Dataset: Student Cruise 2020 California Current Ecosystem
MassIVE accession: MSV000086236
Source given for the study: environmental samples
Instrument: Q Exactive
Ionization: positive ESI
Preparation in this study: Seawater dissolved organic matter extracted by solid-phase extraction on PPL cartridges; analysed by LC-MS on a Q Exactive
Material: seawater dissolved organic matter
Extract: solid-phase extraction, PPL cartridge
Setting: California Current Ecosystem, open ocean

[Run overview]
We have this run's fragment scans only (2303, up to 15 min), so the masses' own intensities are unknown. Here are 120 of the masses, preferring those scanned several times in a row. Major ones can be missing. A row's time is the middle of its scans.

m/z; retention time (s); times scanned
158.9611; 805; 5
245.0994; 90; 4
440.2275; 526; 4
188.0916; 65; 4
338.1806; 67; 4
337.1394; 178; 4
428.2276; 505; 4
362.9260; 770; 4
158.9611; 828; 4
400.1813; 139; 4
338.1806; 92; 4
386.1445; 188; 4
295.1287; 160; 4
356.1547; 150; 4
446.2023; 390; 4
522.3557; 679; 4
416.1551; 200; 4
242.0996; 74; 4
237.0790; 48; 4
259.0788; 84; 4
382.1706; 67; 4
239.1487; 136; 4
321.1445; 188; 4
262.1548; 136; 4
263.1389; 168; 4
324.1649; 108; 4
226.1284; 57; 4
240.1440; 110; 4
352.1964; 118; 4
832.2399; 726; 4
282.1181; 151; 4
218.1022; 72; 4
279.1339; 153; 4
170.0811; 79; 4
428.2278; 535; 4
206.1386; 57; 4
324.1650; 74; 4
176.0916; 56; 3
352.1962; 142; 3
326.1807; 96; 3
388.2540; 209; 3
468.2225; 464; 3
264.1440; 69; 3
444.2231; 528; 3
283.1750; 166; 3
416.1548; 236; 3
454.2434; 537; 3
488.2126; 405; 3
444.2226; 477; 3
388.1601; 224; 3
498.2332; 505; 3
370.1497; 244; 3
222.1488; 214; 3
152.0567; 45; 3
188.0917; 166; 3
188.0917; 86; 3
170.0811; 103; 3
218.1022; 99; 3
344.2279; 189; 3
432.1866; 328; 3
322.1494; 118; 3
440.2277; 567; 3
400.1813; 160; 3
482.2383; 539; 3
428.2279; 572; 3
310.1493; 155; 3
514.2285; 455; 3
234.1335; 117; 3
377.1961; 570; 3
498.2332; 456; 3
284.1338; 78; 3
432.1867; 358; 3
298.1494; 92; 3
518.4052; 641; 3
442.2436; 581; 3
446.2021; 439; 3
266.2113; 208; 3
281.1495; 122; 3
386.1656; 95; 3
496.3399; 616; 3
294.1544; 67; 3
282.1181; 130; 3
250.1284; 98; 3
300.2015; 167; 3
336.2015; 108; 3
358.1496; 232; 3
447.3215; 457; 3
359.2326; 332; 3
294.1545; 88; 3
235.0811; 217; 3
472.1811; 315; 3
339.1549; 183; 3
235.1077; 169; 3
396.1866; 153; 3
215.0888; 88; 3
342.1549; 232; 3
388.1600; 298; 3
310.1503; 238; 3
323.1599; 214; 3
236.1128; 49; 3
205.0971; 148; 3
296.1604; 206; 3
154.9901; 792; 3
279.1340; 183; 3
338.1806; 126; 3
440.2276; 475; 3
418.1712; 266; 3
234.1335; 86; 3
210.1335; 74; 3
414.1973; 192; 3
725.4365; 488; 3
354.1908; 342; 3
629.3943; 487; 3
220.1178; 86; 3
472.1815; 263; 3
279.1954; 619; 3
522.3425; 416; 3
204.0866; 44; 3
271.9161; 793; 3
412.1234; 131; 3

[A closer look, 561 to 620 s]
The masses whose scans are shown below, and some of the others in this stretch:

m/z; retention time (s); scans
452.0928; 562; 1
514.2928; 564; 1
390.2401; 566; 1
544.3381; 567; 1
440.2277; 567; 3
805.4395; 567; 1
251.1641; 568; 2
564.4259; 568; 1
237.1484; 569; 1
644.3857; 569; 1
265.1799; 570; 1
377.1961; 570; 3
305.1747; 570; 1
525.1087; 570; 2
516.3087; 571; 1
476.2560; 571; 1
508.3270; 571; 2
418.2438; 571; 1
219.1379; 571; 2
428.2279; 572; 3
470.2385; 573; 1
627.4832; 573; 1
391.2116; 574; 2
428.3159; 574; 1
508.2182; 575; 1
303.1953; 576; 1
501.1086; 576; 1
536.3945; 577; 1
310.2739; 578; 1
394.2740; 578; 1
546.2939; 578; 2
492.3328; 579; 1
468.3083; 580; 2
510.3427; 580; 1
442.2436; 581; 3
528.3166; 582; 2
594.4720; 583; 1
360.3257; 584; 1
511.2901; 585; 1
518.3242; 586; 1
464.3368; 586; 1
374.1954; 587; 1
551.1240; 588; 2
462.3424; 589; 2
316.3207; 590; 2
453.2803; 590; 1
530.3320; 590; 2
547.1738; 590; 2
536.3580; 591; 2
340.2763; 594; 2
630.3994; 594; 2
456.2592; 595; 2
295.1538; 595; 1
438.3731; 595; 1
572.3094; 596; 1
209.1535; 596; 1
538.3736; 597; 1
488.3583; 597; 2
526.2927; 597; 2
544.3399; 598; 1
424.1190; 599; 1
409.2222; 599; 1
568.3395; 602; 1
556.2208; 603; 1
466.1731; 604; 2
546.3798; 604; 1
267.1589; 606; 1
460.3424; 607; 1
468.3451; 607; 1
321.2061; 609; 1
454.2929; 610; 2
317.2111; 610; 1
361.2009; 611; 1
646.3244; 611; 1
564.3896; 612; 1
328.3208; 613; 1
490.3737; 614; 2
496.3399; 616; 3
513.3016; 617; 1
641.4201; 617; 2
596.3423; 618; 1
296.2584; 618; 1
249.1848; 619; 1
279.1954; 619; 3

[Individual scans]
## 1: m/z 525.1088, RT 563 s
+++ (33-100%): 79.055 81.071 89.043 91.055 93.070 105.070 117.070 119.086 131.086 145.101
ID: By mass alone: 145.101 C11H13+, 131.086 C10H11+, 119.086 C9H11+, 117.070 C9H9+, 105.070 C8H9+, 93.070 C7H9+, 91.055 C7H7+, 81.071 C6H9+. No confident formula. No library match.

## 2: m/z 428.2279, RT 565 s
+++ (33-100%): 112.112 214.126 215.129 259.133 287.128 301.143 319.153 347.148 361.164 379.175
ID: Ion formula C21H34NO8+; adduct and structure open.

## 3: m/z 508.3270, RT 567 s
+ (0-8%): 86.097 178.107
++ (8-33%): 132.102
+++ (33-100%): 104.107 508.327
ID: [M+H]+ of C28H45NO7; probably CCC=CCC=CCC=CCC=CCC=CCC(=O)OCC(O)COC(OCC[N+](C)(C)C)C(=O)[O-] or a near isomer. (p = 0.71).
Peak formulas, by exact mass: 86.097 C5H12N+; 104.107 C5H14NO+; 132.102 C6H14NO2+; 178.107 C7H16NO4+; 508.327 C28H46NO7+ (precursor)

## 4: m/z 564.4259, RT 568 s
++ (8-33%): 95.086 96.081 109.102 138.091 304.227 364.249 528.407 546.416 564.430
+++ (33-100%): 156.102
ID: Best ion formula, uncertain: C33H58NO6+. (p = 0.84).
Peak formulas, by exact mass: 95.086 C7H11+; 96.081 C6H10N+; 109.102 C8H13+; 138.091 C8H12NO+; 156.102 C8H14NO2+; 364.249 C21H34NO4+; 528.407 C33H54NO4+ (2 H2O lost); 546.416 C33H56NO5+ (H2O lost); 564.430 C33H58NO6+ (precursor)

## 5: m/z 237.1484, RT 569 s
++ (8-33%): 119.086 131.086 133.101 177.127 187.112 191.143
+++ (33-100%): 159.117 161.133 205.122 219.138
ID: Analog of Methyl jasmonate (CCC=CCC1C(=O)CCC1CC(=O)OC); mass difference +12.0000, +C. 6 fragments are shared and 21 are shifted. Ion C14H21O3+, neutral C14H20O3. The scaffold is a hypothesis.
Peak formulas, by exact mass: 119.086 C9H11+; 131.086 C10H11+; 133.101 C10H13+; 159.117 C12H15+ (C2H6O3 lost); 161.133 C12H17+ (C2H4O3 lost); 177.127 C12H17O+ (C2H4O2 lost); 187.112 C13H15O+; 205.122 C13H17O2+ (CH4O lost); 219.138 C14H19O2+ (H2O lost)

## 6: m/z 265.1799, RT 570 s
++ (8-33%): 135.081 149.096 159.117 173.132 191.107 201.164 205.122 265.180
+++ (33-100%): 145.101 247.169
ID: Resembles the [M+H]+ spectrum of parthenolide (C=C1C(=O)OC2C1CCC(C)=CCCC1(C)OC21, m/z 249.1485); the precursor differs by +CH4. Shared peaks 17, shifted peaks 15. Likely C16H24O3, observed as [M+H]+. Treat the relationship as a lead only.
Peak formulas, by exact mass: 145.101 C11H13+; 149.096 C10H13O+; 159.117 C12H15+; 173.132 C13H17+ (C3H8O3 lost); 191.107 C12H15O2+ (C4H10O lost); 201.164 C15H21+ (CH2O2 + H2O lost); 205.122 C13H17O2+ (C3H8O lost); 247.169 C16H23O2+ (H2O lost); 265.180 C16H25O3+ (precursor)

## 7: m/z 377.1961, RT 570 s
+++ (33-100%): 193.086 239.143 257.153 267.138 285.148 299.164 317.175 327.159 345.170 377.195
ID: Likely formula C21H28O6 ([M+H]+, ion C21H29O6+). (p = 0.88).
Peak formulas, by exact mass: 193.086 C11H13O3+; 239.143 C17H19O+; 267.138 C18H19O2+; 285.148 C18H21O3+ (C3H8O3 lost); 299.164 C19H23O3+ (C2H6O3 lost); 317.175 C19H25O4+ (C2H4O2 lost); 327.159 C20H23O4+; 345.170 C20H25O5+ (CH4O lost); 377.195 C21H29O6+ (precursor)

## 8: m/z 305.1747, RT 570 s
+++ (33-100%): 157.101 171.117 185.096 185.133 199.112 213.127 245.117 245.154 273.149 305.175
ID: Ion formula C18H25O4+; adduct and structure open. (p = 1.00).
Peak formulas, by exact mass: 157.101 C12H13+; 171.117 C13H15+; 185.096 C13H13O+; 185.133 C14H17+; 199.112 C14H15O+; 213.127 C15H17O+ (C3H8O3 lost); 245.117 C15H17O3+ (C3H8O lost); 245.154 C16H21O2+ (C2H4O2 lost); 273.149 C17H21O3+ (CH4O lost); 305.175 C18H25O4+ (precursor)

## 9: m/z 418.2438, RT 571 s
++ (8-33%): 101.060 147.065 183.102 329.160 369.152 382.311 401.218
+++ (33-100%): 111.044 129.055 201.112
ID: Ion formula C20H36NO8+; adduct and structure open. (p = 1.00).
Peak formulas, by exact mass: 101.060 C5H9O2+; 111.044 C6H7O2+; 129.055 C6H9O3+; 147.065 C6H11O4+; 183.102 C10H15O3+; 201.112 C10H17O4+; 329.160 C16H25O7+ (C4H11NO lost); 401.218 C20H33O8+ (NH3 lost)

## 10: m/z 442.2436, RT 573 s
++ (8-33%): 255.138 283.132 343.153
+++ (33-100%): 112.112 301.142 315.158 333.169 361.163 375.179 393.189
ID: Ion formula C22H36NO8+; adduct and structure open. A better scan would help confirm this.

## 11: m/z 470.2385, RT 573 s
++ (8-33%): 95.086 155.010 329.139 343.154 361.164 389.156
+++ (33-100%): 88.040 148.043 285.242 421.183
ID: Best ion formula, uncertain: C23H36NO9+.

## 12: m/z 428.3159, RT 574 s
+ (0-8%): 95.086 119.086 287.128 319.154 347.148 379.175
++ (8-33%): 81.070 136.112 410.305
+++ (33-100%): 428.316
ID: Ion formula C27H42NO3+; adduct and structure open. (p = 1.00).
Peak formulas, by exact mass: 81.070 C6H9+; 95.086 C7H11+; 119.086 C9H11+; 136.112 C9H14N+; 410.305 C27H40NO2+ (H2O lost); 428.316 C27H42NO3+ (precursor)

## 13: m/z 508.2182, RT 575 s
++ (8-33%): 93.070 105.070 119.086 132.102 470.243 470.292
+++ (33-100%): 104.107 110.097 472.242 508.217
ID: Neutral losses: HCl to 472.242. By mass alone: 132.102 C6H14NO2+, 119.086 C9H11+, 110.097 C7H12N+, 105.070 C8H9+, 104.107 C5H14NO+, 93.070 C7H9+. No confident formula. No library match.

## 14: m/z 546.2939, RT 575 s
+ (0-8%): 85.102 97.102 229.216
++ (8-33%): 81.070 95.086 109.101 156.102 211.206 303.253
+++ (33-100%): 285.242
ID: Tentatively the lipid SQMG 14:0 (C23H44O11S, [M+NH4]+). (p = 0.67).
Peak formulas, by exact mass: 81.070 C6H9+; 85.102 C6H13+; 95.086 C7H11+; 97.102 C7H13+; 109.101 C8H13+; 156.102 C8H14NO2+; 211.206 C14H27O+; 229.216 C14H29O2+; 285.242 C17H33O3+

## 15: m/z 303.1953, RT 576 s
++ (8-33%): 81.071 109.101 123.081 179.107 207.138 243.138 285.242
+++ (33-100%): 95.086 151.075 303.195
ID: The ion is best explained as C19H27O3+.
Peak formulas, by exact mass: 81.071 C6H9+; 95.086 C7H11+; 109.101 C8H13+; 123.081 C8H11O+; 151.075 C9H11O2+; 179.107 C11H15O2+; 207.138 C13H19O2+ (C6H8O lost); 303.195 C19H27O3+ (precursor)

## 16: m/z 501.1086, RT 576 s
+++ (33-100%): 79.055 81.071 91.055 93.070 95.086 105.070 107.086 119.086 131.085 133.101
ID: Level 4: C17H25O17+.
Peak formulas, by exact mass: 79.055 C6H7+; 81.071 C6H9+; 91.055 C7H7+; 93.070 C7H9+; 95.086 C7H11+; 105.070 C8H9+; 107.086 C8H11+; 119.086 C9H11+; 131.085 C10H11+; 133.101 C10H13+

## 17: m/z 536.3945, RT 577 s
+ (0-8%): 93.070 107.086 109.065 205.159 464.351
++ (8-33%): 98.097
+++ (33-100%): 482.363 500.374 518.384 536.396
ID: Ion formula C31H54NO6+; adduct and structure open. (p = 0.99).
Peak formulas, by exact mass: 93.070 C7H9+; 98.097 C6H12N+; 107.086 C8H11+; 109.065 C7H9O+; 205.159 C14H21O+; 482.363 C31H48NO3+ (3 H2O lost); 500.374 C31H50NO4+ (2 H2O lost); 518.384 C31H52NO5+ (H2O lost); 536.396 C31H54NO6+ (precursor)

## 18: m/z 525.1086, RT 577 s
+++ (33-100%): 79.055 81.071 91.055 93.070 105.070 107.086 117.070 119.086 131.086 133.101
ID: Formula only (level 4): C19H24O17, [M+H]+.
Peak formulas, by exact mass: 79.055 C6H7+; 81.071 C6H9+; 91.055 C7H7+; 93.070 C7H9+; 105.070 C8H9+; 107.086 C8H11+; 117.070 C9H9+; 119.086 C9H11+; 131.086 C10H11+; 133.101 C10H13+

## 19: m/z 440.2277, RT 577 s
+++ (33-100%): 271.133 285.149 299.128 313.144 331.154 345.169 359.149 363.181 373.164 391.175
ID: Likely formula C22H30O8 ([M+NH4]+, ion C22H34NO8+). (p = 0.95).
Peak formulas, by exact mass: 313.144 C19H21O4+; 331.154 C19H23O5+; 359.149 C20H23O6+; 363.181 C20H27O6+ (C2H7NO2 lost)

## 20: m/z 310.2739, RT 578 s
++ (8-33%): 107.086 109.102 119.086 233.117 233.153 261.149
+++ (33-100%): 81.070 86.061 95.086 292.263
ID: Ion formula C19H36NO2+; adduct and structure open. (p = 1.00).
Peak formulas, by exact mass: 81.070 C6H9+; 86.061 C4H8NO+; 95.086 C7H11+; 107.086 C8H11+; 109.102 C8H13+; 119.086 C9H11+

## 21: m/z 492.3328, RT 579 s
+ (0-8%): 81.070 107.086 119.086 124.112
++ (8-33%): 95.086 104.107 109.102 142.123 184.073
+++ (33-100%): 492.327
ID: By mass alone: 142.123 C8H16NO+, 124.112 C8H14N+, 119.086 C9H11+, 109.102 C8H13+, 107.086 C8H11+, 104.107 C5H14NO+, 95.086 C7H11+, 81.070 C6H9+. Formula candidates: C28H46NO6+, score 0.45. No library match.

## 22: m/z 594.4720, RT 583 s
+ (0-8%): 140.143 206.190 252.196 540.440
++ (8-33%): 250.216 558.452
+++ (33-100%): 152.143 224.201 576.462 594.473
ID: Ion formula C35H64NO6+; adduct and structure open. (p = 0.98).
Peak formulas, by exact mass: 140.143 C9H18N+; 152.143 C10H18N+; 224.201 C14H26NO+; 250.216 C16H28NO+; 252.196 C15H26NO2+; 558.452 C35H60NO4+ (2 H2O lost); 576.462 C35H62NO5+ (H2O lost); 594.473 C35H64NO6+ (precursor)

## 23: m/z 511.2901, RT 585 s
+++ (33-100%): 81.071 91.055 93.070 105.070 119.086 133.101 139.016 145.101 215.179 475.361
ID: Best ion formula, uncertain: C27H43O9+. This ion alone may not settle the call. (p = 0.82).
Peak formulas, by exact mass: 81.071 C6H9+; 91.055 C7H7+; 93.070 C7H9+; 105.070 C8H9+; 119.086 C9H11+; 133.101 C10H13+; 145.101 C11H13+; 215.179 C16H23+

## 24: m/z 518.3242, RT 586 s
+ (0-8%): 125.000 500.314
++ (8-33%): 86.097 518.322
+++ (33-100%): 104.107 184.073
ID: Fragments are those of a lysophosphatidylcholine. Mass fits LPC 18:3, C26H48NO7P, as [M+H]+. The chain is known only by its carbons and double bonds.
Peak formulas, by exact mass: 86.097 C5H12N+; 104.107 C5H14NO+; 125.000 C2H6O4P+; 184.073 C5H15NO4P+; 500.314 C26H47NO6P+ (H2O lost); 518.322 C26H49NO7P+ (precursor)

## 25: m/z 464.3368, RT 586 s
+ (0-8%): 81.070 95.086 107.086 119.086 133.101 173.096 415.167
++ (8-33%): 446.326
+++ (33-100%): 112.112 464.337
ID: Ion formula C27H46NO5+; adduct and structure open. (p = 0.94).
Peak formulas, by exact mass: 81.070 C6H9+; 95.086 C7H11+; 107.086 C8H11+; 112.112 C7H14N+; 119.086 C9H11+; 133.101 C10H13+; 173.096 C12H13O+; 464.337 C27H46NO5+ (precursor)

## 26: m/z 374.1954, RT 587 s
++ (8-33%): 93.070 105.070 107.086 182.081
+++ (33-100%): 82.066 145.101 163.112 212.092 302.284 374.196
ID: Ion formula C21H28NO5+; adduct and structure open. (p = 0.99).
Peak formulas, by exact mass: 82.066 C5H8N+; 93.070 C7H9+; 105.070 C8H9+; 107.086 C8H11+; 145.101 C11H13+; 163.112 C11H15O+; 182.081 C9H12NO3+; 212.092 C10H14NO4+; 374.196 C21H28NO5+ (precursor)

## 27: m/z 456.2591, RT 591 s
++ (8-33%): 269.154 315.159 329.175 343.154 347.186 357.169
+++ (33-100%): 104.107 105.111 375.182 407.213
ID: Ion formula C23H38NO8+; adduct and structure open. (p = 0.99).
Peak formulas, by exact mass: 329.175 C20H25O4+; 347.186 C20H27O5+; 375.182 C21H27O6+

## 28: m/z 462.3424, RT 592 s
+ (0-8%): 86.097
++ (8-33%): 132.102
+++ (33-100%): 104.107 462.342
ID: Ion formula C24H48NO7+; adduct and structure open. (p = 0.90).
Peak formulas, by exact mass: 104.107 C5H14NO+; 132.102 C6H14NO2+; 462.342 C24H48NO7+ (precursor)

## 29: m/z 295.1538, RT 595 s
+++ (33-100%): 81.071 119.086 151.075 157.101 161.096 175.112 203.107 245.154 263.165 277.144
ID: Ion formula C16H23O5+; adduct and structure open. (p = 0.96).
Peak formulas, by exact mass: 81.071 C6H9+; 119.086 C9H11+; 151.075 C9H11O2+; 157.101 C12H13+; 161.096 C11H13O+; 175.112 C12H15O+; 203.107 C13H15O2+ (C3H8O3 lost); 277.144 C16H21O4+ (H2O lost)

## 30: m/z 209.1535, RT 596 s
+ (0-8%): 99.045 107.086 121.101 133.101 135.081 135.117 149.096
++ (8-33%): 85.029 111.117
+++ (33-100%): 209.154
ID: Ion formula C13H21O2+; adduct and structure open. (p = 1.00).
Peak formulas, by exact mass: 85.029 C4H5O2+; 99.045 C5H7O2+; 107.086 C8H11+; 111.117 C8H15+ (C5H6O2 lost); 121.101 C9H13+ (C4H8O2 lost); 133.101 C10H13+ (C3H8O2 lost); 135.081 C9H11O+ (C4H10O lost); 135.117 C10H15+ (C3H6O2 lost); 149.096 C10H13O+ (C3H8O lost); 209.154 C13H21O2+ (precursor)

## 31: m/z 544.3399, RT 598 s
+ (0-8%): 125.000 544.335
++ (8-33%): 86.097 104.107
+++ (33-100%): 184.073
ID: Fragments are those of a lysophosphatidylcholine. Mass fits LPC 20:4, C28H50NO7P, as [M+H]+.
Peak formulas, by exact mass: 86.097 C5H12N+; 104.107 C5H14NO+; 125.000 C2H6O4P+; 184.073 C5H15NO4P+; 544.335 C28H51NO7P+ (precursor)

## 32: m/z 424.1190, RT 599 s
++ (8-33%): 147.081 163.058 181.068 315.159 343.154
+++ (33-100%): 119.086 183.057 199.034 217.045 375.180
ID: By mass alone: 147.081 C10H11O+, 119.086 C9H11+. No confident formula. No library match.

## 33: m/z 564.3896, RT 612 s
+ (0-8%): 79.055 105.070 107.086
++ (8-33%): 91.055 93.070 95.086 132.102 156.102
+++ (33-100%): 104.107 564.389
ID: Best ion formula, uncertain: C32H54NO7+. (p = 0.52).
Peak formulas, by exact mass: 79.055 C6H7+; 91.055 C7H7+; 93.070 C7H9+; 95.086 C7H11+; 104.107 C5H14NO+; 105.070 C8H9+; 107.086 C8H11+; 132.102 C6H14NO2+; 156.102 C8H14NO2+; 564.389 C32H54NO7+ (precursor)

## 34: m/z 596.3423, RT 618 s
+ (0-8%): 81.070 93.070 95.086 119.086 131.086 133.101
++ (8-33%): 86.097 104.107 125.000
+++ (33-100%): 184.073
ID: Formula candidates: C31H50NO10+, score 0.73. Assuming C31H50NO10+: assigned product ions: 133.101 C10H13+, 131.086 C10H11+, 119.086 C9H11+, 95.086 C7H11+, 93.070 C7H9+, 81.070 C6H9+. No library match.

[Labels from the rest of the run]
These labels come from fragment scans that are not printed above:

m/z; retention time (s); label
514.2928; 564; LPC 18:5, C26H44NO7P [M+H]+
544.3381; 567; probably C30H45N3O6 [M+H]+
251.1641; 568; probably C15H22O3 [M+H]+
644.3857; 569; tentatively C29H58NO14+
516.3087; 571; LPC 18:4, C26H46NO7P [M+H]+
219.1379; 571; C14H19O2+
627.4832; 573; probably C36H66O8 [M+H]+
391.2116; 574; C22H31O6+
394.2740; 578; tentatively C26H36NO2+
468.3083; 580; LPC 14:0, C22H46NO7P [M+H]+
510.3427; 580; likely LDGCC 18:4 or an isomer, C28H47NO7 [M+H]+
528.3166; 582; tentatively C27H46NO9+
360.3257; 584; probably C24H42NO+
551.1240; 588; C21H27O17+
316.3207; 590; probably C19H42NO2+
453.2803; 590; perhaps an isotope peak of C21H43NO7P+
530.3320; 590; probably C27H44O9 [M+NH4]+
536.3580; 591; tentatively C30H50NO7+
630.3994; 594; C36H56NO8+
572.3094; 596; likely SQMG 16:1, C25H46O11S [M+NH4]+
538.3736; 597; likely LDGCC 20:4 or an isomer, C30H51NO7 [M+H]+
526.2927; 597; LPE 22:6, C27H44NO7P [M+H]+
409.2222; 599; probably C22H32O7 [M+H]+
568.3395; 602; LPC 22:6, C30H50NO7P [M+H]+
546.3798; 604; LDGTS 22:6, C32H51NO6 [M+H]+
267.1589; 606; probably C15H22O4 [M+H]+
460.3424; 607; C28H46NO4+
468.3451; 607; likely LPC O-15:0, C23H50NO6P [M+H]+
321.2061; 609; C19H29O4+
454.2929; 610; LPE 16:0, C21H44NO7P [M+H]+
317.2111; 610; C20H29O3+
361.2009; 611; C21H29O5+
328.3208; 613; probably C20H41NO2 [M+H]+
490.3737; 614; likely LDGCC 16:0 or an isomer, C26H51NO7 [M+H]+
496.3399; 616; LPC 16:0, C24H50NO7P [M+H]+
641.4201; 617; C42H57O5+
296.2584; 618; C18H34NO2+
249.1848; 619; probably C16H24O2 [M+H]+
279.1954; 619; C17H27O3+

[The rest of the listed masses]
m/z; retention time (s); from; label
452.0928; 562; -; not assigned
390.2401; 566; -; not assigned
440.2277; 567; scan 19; probably C22H30O8 [M+NH4]+
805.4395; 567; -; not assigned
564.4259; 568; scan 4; tentatively C33H58NO6+
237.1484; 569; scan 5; C14H21O3+
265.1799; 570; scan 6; probably C16H24O3 [M+H]+
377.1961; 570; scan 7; probably C21H28O6 [M+H]+
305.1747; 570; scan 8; C18H25O4+
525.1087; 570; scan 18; probably C19H24O17 [M+H]+
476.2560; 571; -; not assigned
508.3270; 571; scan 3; likely CCC=CCC=CCC=CCC=CCC=CCC(=O)OCC(O)COC(OCC[N+](C)(C)C)C(=O)[O-] or an isomer, C28H45NO7 [M+H]+
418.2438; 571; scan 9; C20H36NO8+
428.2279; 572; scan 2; probably C21H34NO8+
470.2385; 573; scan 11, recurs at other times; tentatively C23H36NO9+ (perhaps background, or a peak's tail)
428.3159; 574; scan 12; C27H42NO3+
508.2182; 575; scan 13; not assigned
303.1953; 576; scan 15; C19H27O3+
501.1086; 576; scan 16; C17H25O17+
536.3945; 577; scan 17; C31H54NO6+
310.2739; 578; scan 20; C19H36NO2+
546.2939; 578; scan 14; tentatively SQMG 14:0, C23H44O11S [M+NH4]+
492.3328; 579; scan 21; not assigned
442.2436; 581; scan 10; probably C22H36NO8+
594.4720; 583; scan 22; C35H64NO6+
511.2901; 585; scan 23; tentatively C27H43O9+
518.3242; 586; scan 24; LPC 18:3, C26H48NO7P [M+H]+
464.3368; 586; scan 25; C27H46NO5+
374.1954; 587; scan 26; C21H28NO5+
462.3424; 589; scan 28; C24H48NO7+
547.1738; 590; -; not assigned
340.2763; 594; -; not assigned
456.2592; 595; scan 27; C23H38NO8+
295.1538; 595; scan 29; C16H23O5+
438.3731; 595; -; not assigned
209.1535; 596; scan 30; C13H21O2+
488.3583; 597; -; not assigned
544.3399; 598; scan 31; LPC 20:4, C28H50NO7P [M+H]+
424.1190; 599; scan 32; not assigned
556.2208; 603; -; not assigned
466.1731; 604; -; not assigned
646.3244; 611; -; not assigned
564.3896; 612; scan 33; tentatively C32H54NO7+
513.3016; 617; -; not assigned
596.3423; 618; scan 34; not assigned